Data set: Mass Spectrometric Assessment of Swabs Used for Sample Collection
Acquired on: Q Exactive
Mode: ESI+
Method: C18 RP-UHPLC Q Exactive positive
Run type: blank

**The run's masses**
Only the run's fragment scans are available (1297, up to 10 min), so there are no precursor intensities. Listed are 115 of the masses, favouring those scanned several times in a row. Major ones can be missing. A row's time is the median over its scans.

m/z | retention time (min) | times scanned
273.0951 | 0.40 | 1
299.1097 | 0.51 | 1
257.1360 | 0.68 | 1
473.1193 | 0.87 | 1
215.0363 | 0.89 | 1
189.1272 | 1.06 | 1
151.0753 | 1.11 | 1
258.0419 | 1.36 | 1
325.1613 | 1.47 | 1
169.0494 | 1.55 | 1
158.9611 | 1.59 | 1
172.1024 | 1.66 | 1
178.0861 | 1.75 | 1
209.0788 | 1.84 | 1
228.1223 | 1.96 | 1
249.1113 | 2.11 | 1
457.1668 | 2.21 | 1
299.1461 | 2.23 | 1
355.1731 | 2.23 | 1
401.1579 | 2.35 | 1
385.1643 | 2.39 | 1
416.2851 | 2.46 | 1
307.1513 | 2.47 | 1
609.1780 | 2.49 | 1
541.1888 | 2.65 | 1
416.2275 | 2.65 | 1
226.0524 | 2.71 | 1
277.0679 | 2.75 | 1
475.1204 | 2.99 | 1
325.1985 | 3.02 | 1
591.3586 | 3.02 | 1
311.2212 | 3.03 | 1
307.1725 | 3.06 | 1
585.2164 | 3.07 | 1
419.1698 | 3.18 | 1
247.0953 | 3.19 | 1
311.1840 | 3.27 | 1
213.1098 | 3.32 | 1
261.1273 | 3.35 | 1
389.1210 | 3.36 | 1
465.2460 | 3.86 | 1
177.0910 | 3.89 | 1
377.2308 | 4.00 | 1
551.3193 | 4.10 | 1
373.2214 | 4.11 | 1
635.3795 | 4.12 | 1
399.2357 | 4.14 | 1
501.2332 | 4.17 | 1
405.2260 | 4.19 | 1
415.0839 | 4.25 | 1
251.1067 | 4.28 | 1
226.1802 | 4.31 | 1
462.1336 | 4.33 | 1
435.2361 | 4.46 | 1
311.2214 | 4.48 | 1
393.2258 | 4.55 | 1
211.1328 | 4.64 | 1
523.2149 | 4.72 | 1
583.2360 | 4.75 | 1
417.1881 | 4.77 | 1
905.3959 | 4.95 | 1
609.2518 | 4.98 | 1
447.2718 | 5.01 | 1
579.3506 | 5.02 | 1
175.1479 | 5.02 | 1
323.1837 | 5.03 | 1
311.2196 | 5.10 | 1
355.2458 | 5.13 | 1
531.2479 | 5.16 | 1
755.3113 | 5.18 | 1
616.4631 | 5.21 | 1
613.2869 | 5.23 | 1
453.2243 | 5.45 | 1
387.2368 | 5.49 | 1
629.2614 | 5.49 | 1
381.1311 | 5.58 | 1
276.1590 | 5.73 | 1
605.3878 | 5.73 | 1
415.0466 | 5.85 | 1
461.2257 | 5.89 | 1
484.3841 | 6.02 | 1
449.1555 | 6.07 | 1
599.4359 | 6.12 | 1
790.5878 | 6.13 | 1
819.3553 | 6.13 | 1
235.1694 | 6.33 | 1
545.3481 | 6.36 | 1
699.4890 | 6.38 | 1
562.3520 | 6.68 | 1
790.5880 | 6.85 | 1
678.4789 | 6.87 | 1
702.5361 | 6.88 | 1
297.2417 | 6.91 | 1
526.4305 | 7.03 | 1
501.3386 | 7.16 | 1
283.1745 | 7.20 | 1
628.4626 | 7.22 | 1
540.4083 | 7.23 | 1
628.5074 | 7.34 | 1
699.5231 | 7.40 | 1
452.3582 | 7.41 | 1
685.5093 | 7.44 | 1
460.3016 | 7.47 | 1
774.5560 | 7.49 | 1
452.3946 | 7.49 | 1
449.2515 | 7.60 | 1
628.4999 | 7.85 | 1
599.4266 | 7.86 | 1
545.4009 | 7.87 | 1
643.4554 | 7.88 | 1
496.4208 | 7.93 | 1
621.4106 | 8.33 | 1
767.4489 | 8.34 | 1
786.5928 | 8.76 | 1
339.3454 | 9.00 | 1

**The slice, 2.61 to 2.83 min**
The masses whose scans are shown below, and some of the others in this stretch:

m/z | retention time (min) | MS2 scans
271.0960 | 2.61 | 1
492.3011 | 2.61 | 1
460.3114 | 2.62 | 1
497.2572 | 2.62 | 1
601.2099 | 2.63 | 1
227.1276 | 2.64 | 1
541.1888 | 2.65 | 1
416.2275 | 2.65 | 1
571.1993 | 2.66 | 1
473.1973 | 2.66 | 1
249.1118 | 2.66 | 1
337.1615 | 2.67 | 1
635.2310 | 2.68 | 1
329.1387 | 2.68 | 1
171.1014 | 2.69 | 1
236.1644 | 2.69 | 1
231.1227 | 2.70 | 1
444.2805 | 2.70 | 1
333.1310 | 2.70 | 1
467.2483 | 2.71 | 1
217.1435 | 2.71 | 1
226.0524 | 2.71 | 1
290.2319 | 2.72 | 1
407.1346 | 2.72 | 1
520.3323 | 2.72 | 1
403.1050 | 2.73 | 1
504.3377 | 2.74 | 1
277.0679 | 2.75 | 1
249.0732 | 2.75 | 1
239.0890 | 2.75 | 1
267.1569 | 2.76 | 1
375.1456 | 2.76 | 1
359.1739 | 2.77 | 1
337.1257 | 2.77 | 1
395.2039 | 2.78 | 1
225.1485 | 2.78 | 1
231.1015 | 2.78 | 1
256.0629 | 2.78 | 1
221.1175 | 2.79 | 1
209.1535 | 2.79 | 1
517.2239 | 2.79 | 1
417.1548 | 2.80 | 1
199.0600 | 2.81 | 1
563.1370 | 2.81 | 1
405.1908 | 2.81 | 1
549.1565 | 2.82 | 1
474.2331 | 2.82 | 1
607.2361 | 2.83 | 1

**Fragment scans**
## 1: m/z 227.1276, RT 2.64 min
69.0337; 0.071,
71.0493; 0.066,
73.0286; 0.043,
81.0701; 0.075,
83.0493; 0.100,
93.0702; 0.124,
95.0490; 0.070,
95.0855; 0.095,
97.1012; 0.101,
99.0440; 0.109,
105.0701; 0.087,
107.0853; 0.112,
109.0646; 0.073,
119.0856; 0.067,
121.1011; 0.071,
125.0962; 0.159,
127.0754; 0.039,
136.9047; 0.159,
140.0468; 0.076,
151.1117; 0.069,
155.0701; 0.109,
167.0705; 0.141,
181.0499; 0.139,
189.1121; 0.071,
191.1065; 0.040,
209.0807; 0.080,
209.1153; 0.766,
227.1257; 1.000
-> Precursor loses C5H8O4 to 95.0855. Fragments with one fitting formula: 151.1117 C10H15O+, 127.0754 C7H11O2+, 125.0962 C8H13O+, 121.1011 C9H13+, 119.0856 C9H11+, 107.0853 C8H11+, 105.0701 C8H9+, 99.0440 C5H7O2+, 97.1012 C7H13+, 95.0855 C7H11+, 93.0702 C7H9+, 83.0493 C5H7O+, 81.0701 C6H9+, 73.0286 C3H5O2+, 71.0493 C4H7O+, 69.0337 C4H5O+.

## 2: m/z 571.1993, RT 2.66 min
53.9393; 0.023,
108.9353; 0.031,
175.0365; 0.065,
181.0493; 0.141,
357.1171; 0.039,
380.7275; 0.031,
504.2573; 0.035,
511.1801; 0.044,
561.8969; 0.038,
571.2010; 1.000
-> Best ion formula, uncertain: C24H36NaO14+.
Peaks:
- 175.0365 C8H8NaO3+
- 181.0493 C9H9O4+
- 511.1801 C22H32NaO12+ loss of C2H4O2
- 571.2010 C24H36NaO14+ precursor

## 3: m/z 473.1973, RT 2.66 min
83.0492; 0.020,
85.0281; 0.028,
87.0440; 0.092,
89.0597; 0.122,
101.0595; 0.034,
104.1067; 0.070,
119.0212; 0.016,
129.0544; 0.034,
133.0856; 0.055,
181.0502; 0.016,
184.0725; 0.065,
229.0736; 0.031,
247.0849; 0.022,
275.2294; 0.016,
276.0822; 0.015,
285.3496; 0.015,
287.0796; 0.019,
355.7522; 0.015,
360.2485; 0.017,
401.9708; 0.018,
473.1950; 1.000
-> Fragments with one fitting formula: 104.1067 C5H14NO+, 89.0597 C4H9O2+, 87.0440 C4H7O2+, 85.0281 C4H5O2+, 83.0492 C5H7O+.

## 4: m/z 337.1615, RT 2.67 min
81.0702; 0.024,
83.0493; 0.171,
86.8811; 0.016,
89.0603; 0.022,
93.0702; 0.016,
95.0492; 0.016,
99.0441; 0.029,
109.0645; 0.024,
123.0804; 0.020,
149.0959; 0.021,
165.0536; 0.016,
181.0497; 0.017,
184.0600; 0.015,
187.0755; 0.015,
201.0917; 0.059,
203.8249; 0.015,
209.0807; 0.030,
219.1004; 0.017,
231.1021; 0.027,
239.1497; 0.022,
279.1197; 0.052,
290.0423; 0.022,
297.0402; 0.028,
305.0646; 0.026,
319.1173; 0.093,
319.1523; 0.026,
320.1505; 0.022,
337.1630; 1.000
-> Best ion formula, uncertain: C16H26NaO6+.
Peaks:
- 81.0702 C6H9+
- 83.0493 C5H7O+
- 89.0603 C4H9O2+
- 93.0702 C7H9+
- 95.0492 C6H7O+
- 99.0441 C5H7O2+
- 109.0645 C7H9O+
- 123.0804 C8H11O+
- 149.0959 C10H13O+
- 181.0497 C9H9O4+
- 201.0917 C13H13O2+
- 209.0807 C11H13O4+
- 231.1021 C14H15O3+
- 239.1497 C10H23O6+ loss of C6H3Na
- 279.1197 C13H20NaO5+ loss of C3H6O
- 319.1523 C16H24NaO5+ loss of H2O
- 337.1630 C16H26NaO6+ precursor

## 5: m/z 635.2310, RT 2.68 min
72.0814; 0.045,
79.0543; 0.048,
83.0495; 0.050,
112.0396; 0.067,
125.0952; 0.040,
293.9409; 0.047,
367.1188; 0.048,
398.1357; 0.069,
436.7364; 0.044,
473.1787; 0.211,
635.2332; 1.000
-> Precursor loses C6H10O5 to 473.1787. Fragments with one fitting formula: 112.0396 C5H6NO2+, 83.0495 C5H7O+, 79.0543 C6H7+, 72.0814 C4H10N+.

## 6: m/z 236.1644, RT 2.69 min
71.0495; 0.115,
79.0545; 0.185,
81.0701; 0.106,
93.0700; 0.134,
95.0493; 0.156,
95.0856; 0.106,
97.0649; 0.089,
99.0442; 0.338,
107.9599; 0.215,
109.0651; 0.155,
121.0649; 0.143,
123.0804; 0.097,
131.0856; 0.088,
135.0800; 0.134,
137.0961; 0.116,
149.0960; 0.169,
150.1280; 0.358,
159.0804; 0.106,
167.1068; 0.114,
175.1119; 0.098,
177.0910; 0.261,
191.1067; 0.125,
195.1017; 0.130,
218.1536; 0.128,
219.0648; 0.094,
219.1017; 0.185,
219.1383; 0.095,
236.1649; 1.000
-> The ion is C14H22NO2+. This scan alone may not settle the call.
Peaks:
- 71.0495 C4H7O+
- 79.0545 C6H7+
- 81.0701 C6H9+
- 93.0700 C7H9+
- 95.0493 C6H7O+
- 95.0856 C7H11+
- 97.0649 C6H9O+
- 99.0442 C5H7O2+
- 109.0651 C7H9O+
- 121.0649 C8H9O+
- 123.0804 C8H11O+
- 131.0856 C10H11+
- 135.0800 C9H11O+
- 137.0961 C9H13O+ loss of C5H9NO
- 149.0960 C10H13O+ loss of C4H9NO
- 150.1280 C10H16N+ loss of C4H6O2
- 159.0804 C11H11O+
- 167.1068 C10H15O2+ loss of C4H7N
- 175.1119 C12H15O+ loss of C2H7NO
- 177.0910 C11H13O2+ loss of C3H9N
- 191.1067 C12H15O2+ loss of C2H7N
- 218.1536 C14H20NO+ loss of H2O
- 219.1383 C14H19O2+ loss of NH3
- 236.1649 C14H22NO2+ precursor

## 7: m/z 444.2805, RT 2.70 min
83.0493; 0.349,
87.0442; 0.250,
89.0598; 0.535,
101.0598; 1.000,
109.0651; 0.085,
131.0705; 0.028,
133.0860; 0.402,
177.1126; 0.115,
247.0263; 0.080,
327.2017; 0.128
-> Ion C19H42NO10+, likely [M+NH4]+ of C19H38O10; structure open.
Peaks:
- 83.0493 C5H7O+
- 87.0442 C4H7O2+
- 89.0598 C4H9O2+
- 101.0598 C5H9O2+
- 109.0651 C7H9O+
- 133.0860 C6H13O3+
- 177.1126 C8H17O4+
- 327.2017 C14H31O8+

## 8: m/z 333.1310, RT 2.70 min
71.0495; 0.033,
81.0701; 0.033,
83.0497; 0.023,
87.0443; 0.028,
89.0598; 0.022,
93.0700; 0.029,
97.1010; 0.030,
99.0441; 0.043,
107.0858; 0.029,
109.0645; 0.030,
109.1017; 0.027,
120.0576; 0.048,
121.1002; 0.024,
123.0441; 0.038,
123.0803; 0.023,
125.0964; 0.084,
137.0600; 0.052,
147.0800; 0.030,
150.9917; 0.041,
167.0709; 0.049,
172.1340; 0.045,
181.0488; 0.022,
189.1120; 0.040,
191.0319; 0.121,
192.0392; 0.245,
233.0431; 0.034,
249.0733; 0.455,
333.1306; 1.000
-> Ion C16H22NaO6+, likely [M+Na]+ of C16H22O6; structure open.
Peaks:
- 71.0495 C4H7O+
- 81.0701 C6H9+
- 83.0497 C5H7O+
- 87.0443 C4H7O2+
- 89.0598 C4H9O2+
- 93.0700 C7H9+
- 97.1010 C7H13+
- 99.0441 C5H7O2+
- 107.0858 C8H11+
- 109.0645 C7H9O+
- 109.1017 C8H13+
- 120.0576 C8H8O+•
- 123.0441 C7H7O2+
- 123.0803 C8H11O+
- 125.0964 C8H13O+
- 137.0600 C8H9O2+
- 147.0800 C10H11O+
- 167.0709 C9H11O3+
- 181.0488 C9H9O4+
- 189.1120 C9H17O4+
- 191.0319 C8H8NaO4+
- 192.0392 C8H9NaO4+•
- 233.0431 C10H10NaO5+
- 249.0733 C11H14NaO5+ loss of C5H8O
- 333.1306 C16H22NaO6+ precursor

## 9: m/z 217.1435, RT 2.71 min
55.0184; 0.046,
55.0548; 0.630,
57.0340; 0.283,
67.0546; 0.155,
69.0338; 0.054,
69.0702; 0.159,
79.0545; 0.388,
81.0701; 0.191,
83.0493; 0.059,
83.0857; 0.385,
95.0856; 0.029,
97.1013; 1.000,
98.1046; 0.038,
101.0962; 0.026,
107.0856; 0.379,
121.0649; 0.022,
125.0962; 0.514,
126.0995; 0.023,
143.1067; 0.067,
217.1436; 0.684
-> Tentatively the lipid MG 8:0;O (C11H22O5, [M+H-H2O]+).
Peaks:
- 55.0184 C3H3O+
- 55.0548 C4H7+
- 57.0340 C3H5O+
- 67.0546 C5H7+
- 69.0338 C4H5O+
- 69.0702 C5H9+
- 79.0545 C6H7+
- 81.0701 C6H9+
- 83.0493 C5H7O+
- 83.0857 C6H11+
- 97.1013 C7H13+
- 107.0856 C8H11+
- 125.0962 C8H13O+ loss of C3H8O3
- 143.1067 C8H15O2+ loss of C3H6O2
- 217.1436 C11H21O4+ precursor

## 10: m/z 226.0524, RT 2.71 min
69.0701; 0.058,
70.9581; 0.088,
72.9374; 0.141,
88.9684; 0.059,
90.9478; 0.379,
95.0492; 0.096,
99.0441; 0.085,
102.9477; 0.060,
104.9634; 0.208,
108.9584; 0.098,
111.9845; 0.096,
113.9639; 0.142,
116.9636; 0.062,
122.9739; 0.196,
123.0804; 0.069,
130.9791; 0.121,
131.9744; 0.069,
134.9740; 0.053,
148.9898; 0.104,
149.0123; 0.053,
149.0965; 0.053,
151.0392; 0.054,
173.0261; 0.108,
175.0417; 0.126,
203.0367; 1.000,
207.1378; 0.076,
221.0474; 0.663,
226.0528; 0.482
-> Likely iron adduct ion: FeC9H16NO2+.

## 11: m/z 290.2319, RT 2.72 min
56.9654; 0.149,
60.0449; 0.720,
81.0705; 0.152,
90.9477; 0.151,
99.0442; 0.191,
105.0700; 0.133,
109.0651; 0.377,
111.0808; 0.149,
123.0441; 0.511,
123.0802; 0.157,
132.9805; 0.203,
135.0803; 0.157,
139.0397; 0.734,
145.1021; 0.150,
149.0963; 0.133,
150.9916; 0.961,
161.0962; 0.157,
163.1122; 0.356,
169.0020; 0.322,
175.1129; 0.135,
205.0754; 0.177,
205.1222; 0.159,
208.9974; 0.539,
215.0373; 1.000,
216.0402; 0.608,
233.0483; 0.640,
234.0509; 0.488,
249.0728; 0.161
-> Fragments with one fitting formula: 81.0705 C6H9+, 60.0449 C2H6NO+.

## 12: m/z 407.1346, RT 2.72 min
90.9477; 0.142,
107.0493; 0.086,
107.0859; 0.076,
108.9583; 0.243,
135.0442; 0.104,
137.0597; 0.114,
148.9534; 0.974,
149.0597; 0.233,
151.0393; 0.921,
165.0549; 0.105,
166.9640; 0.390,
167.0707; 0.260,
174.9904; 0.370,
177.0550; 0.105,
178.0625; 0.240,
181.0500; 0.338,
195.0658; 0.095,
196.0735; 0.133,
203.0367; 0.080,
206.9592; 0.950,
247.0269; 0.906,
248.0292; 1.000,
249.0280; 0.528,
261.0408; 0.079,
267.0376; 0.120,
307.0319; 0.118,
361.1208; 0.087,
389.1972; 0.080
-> Fragments with one fitting formula: 107.0859 C8H11+, 107.0493 C7H7O+.

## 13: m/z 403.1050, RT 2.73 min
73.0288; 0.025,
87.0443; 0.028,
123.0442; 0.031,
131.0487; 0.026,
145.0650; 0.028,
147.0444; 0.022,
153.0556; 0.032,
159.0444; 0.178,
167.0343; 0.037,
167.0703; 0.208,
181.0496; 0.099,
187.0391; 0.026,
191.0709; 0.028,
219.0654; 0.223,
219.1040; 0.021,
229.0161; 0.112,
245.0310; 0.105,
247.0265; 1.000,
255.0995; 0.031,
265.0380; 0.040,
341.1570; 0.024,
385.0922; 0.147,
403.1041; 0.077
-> Formula candidates: C20H20ClN2O5+, score 0.25.

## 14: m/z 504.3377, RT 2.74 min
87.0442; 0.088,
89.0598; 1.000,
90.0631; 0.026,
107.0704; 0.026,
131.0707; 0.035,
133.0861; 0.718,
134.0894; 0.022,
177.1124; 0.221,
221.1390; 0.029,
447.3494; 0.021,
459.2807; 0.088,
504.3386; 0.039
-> [M+NH4]+ of C22H46O11; best candidate, uncertain: CCOCCOCCOCCOCCOCCOCCOCCOCCOCCOCCO. Likely class: Organooxygen compounds.
Peaks:
- 87.0442 C4H7O2+
- 89.0598 C4H9O2+
- 133.0861 C6H13O3+
- 177.1124 C8H17O4+
- 459.2807 C20H43O11+ loss of C2H7N
- 504.3386 C22H50NO11+ precursor
Structure candidates for C22H46O11 [M+NH4]+, most likely first:
- CCOCCOCCOCCOCCOCCOCCOCCOCCOCCOCCO: 0.64
- OCCOCCOCCOCCOCCCCOCCOCCOCCOCCOCCO: 0.03
- other: 0.33

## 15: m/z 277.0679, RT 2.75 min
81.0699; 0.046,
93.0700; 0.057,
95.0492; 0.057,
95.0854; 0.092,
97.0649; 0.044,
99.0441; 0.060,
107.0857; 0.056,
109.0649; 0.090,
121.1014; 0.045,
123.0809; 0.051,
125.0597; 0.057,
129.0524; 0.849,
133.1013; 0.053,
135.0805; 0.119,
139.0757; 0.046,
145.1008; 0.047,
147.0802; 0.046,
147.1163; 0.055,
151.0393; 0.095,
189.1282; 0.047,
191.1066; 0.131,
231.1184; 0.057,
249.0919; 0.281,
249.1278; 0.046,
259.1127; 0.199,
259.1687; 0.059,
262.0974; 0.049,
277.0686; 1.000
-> [M+Na]+ of C12H14O6; best candidate, uncertain: 2-[2-(2-hydroxyethoxy)ethoxycarbonyl]benzoic acid, O=C(O)c1ccccc1C(=O)OCCOCCO. Likely class: Benzene and substituted derivatives. This scan alone may not settle the call.
Peaks:
- 81.0699 C6H9+
- 93.0700 C7H9+
- 95.0492 C6H7O+
- 95.0854 C7H11+
- 97.0649 C6H9O+
- 99.0441 C5H7O2+
- 107.0857 C8H11+
- 109.0649 C7H9O+
- 121.1014 C9H13+
- 123.0809 C8H11O+
- 125.0597 C7H9O2+
- 129.0524 C4H10NaO3+
- 135.0805 C9H11O+
- 139.0757 C8H11O2+
- 147.0802 C10H11O+
- 151.0393 C8H7O3+
- 277.0686 C12H14NaO6+ precursor
Structure candidates for C12H14O6 [M+Na]+, most likely first:
- 2-[2-(2-hydroxyethoxy)ethoxycarbonyl]benzoic acid, O=C(O)c1ccccc1C(=O)OCCOCCO: 0.50
- other: 0.50

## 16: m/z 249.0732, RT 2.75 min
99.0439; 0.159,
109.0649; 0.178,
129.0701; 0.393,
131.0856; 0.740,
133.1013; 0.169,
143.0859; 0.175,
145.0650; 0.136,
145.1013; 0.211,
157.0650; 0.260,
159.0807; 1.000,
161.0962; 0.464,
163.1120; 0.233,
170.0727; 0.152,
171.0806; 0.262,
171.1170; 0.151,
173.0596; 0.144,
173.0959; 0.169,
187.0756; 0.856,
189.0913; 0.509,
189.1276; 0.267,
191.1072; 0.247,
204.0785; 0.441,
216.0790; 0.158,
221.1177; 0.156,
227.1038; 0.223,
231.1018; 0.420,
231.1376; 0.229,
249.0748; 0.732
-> The ion is C11H14NaO5+. This ion alone may not settle the call.

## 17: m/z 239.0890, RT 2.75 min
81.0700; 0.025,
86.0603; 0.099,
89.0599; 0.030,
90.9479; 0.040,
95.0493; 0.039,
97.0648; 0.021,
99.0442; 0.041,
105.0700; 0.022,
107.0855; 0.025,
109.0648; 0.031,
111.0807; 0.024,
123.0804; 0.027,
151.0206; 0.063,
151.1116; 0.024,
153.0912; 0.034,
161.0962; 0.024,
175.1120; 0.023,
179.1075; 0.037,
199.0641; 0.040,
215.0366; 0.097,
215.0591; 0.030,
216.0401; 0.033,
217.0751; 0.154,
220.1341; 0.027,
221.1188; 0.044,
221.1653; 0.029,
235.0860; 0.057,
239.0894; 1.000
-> The ion is C10H16NaO5+. This ion alone may not settle the call.

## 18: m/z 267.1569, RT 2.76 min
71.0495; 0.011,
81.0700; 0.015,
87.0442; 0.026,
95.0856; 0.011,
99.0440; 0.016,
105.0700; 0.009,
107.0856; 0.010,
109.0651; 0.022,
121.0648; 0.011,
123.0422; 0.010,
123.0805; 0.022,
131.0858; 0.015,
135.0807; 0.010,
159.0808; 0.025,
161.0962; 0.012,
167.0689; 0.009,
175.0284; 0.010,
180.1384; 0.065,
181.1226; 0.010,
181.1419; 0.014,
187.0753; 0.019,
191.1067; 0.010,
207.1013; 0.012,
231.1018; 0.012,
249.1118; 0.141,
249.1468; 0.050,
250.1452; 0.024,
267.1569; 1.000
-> Precursor loses H2O to 249.1468. Fragments with one fitting formula: 99.0440 C5H7O2+, 95.0856 C7H11+, 87.0442 C4H7O2+, 81.0700 C6H9+, 71.0495 C4H7O+.

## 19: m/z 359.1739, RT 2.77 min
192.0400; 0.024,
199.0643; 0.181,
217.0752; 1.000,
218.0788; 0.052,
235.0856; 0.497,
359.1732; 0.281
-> Likely metal adduct ion.

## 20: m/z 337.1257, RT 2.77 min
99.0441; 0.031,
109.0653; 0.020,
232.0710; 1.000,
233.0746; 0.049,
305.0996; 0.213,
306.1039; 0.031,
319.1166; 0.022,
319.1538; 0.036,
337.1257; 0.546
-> Ion C15H22NaO7+, likely [M+Na]+ of C15H22O7; structure open.
Peaks:
- 232.0710 C11H13NaO4+•
- 305.0996 C14H18NaO6+ loss of CH4O
- 337.1257 C15H22NaO7+ precursor
Structure candidates for C15H22O7 [M+Na]+, most likely first:
- COc1cc(C=CCO)cc(OC)c1OC(CO)C(O)CO (in silico): 0.18
- other: 0.82

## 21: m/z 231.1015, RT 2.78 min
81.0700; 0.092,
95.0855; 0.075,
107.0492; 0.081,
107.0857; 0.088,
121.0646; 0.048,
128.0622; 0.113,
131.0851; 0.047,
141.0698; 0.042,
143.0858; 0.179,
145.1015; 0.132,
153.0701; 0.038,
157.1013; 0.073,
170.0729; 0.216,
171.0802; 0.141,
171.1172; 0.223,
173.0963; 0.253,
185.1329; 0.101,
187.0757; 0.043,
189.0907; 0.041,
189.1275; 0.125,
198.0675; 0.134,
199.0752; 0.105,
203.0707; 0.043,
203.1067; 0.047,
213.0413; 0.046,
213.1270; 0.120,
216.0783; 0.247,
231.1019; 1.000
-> The ion is C14H15O3+.
Peaks:
- 81.0700 C6H9+
- 95.0855 C7H11+
- 107.0492 C7H7O+
- 107.0857 C8H11+
- 121.0646 C8H9O+
- 128.0622 C10H8+•
- 131.0851 C10H11+
- 141.0698 C11H9+ loss of C3H6O3
- 143.0858 C11H11+ loss of C3H4O3
- 145.1015 C11H13+ loss of C3H2O3
- 153.0701 C12H9+ loss of C2H6O3
- 157.1013 C12H13+ loss of C2H2O3
- 170.0729 C12H10O+•
- 171.0802 C12H11O+ loss of C2H4O2
- 173.0963 C12H13O+ loss of C2H2O2
- 187.0757 C12H11O2+ loss of C2H4O
- 189.0907 C12H13O2+ loss of C2H2O
- 198.0675 C13H10O2+•
- 199.0752 C13H11O2+ loss of CH4O
- 203.0707 C12H11O3+ loss of C2H4
- 203.1067 C13H15O2+ loss of CO
- 216.0783 C13H12O3+•
- 231.1019 C14H15O3+ precursor

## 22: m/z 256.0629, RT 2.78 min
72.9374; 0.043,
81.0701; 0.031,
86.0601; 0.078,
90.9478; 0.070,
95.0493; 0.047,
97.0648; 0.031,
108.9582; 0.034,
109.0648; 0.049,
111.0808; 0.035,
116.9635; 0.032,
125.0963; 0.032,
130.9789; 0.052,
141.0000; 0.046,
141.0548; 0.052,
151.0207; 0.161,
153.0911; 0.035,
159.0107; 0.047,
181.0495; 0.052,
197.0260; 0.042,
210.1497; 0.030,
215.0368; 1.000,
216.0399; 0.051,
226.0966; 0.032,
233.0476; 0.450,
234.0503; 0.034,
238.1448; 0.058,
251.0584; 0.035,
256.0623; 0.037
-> Likely iron adduct ion: FeC10H18NO3+.

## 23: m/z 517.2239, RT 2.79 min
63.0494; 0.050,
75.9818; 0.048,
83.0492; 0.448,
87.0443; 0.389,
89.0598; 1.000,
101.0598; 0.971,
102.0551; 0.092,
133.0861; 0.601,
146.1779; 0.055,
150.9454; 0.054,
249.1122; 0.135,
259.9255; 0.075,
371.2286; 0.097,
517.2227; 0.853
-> Formula candidates: C19H37N2O14+, score 0.78. The first would be C19H36N2O14 as [M+H]+. Assuming C19H37N2O14+: fragments: 371.2286 C16H35O9+, 249.1122 C14H17O4+, 133.0861 C6H13O3+, 102.0551 C4H8NO2+, 101.0598 C5H9O2+, 89.0598 C4H9O2+, 87.0443 C4H7O2+, 83.0492 C5H7O+.

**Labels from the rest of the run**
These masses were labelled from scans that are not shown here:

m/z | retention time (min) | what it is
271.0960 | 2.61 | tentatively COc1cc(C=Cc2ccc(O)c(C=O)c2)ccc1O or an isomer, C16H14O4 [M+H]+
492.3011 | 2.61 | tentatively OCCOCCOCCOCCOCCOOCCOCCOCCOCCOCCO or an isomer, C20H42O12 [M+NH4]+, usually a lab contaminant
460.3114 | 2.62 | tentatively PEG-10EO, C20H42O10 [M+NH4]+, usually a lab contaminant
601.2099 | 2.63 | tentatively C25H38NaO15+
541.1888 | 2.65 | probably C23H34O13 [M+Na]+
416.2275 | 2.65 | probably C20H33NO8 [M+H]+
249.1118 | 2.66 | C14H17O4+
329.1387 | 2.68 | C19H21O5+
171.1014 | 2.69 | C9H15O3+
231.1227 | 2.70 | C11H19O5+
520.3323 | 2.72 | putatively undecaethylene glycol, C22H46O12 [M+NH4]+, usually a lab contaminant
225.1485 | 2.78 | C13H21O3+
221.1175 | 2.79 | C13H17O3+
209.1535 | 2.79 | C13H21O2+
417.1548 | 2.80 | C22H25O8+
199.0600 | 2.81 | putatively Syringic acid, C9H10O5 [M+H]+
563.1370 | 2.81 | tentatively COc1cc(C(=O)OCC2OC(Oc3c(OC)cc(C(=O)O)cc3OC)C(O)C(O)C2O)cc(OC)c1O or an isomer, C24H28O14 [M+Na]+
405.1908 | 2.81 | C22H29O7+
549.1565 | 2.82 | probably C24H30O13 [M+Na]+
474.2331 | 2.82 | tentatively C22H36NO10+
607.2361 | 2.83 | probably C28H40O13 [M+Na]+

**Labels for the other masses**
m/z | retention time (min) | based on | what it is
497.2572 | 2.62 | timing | probably [M+Na]+ of the molecule that gives 492.3011 (tentatively OCCOCCOCCOCCOCCOOCCOCCOCCOCCOCCO or an isomer), usually a lab contaminant
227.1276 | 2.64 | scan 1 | unassigned
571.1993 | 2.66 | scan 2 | tentatively C24H36NaO14+
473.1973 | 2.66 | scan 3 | unassigned
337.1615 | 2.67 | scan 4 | tentatively C16H26NaO6+
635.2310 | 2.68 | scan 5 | unassigned
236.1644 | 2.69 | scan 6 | probably C14H22NO2+
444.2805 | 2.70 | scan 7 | probably C19H38O10 [M+NH4]+
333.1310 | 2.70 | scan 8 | probably C16H22O6 [M+Na]+
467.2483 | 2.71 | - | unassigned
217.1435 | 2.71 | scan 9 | tentatively MG 8:0;O, C11H22O5 [M+H-H2O]+
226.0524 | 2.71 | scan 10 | probably an iron adduct ion
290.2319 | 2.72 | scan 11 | unassigned
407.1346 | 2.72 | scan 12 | unassigned
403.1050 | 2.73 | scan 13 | unassigned
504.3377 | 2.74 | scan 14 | tentatively CCOCCOCCOCCOCCOCCOCCOCCOCCOCCOCCO, C22H46O11 [M+NH4]+, usually a lab contaminant
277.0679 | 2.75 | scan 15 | tentatively 2-[2-(2-hydroxyethoxy)ethoxycarbonyl]benzoic acid, C12H14O6 [M+Na]+, usually a lab contaminant
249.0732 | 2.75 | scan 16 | probably C11H14NaO5+
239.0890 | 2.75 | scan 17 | probably C10H16NaO5+
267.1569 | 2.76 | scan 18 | unassigned
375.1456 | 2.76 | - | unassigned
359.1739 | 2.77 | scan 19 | probably a metal adduct ion
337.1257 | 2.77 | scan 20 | probably C15H22O7 [M+Na]+
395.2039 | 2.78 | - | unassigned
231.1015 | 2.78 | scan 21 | C14H15O3+
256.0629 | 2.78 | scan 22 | probably an iron adduct ion
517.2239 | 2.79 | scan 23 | unassigned

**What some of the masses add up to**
- At 2.61 min, 2 masses probably come from one molecule, tentatively OCCOCCOCCOCCOCCOOCCOCCOCCOCCOCCO or an isomer (C20H42O12), usually a lab contaminant: 492.3011 [M+NH4]+ and 497.2572 [M+Na]+.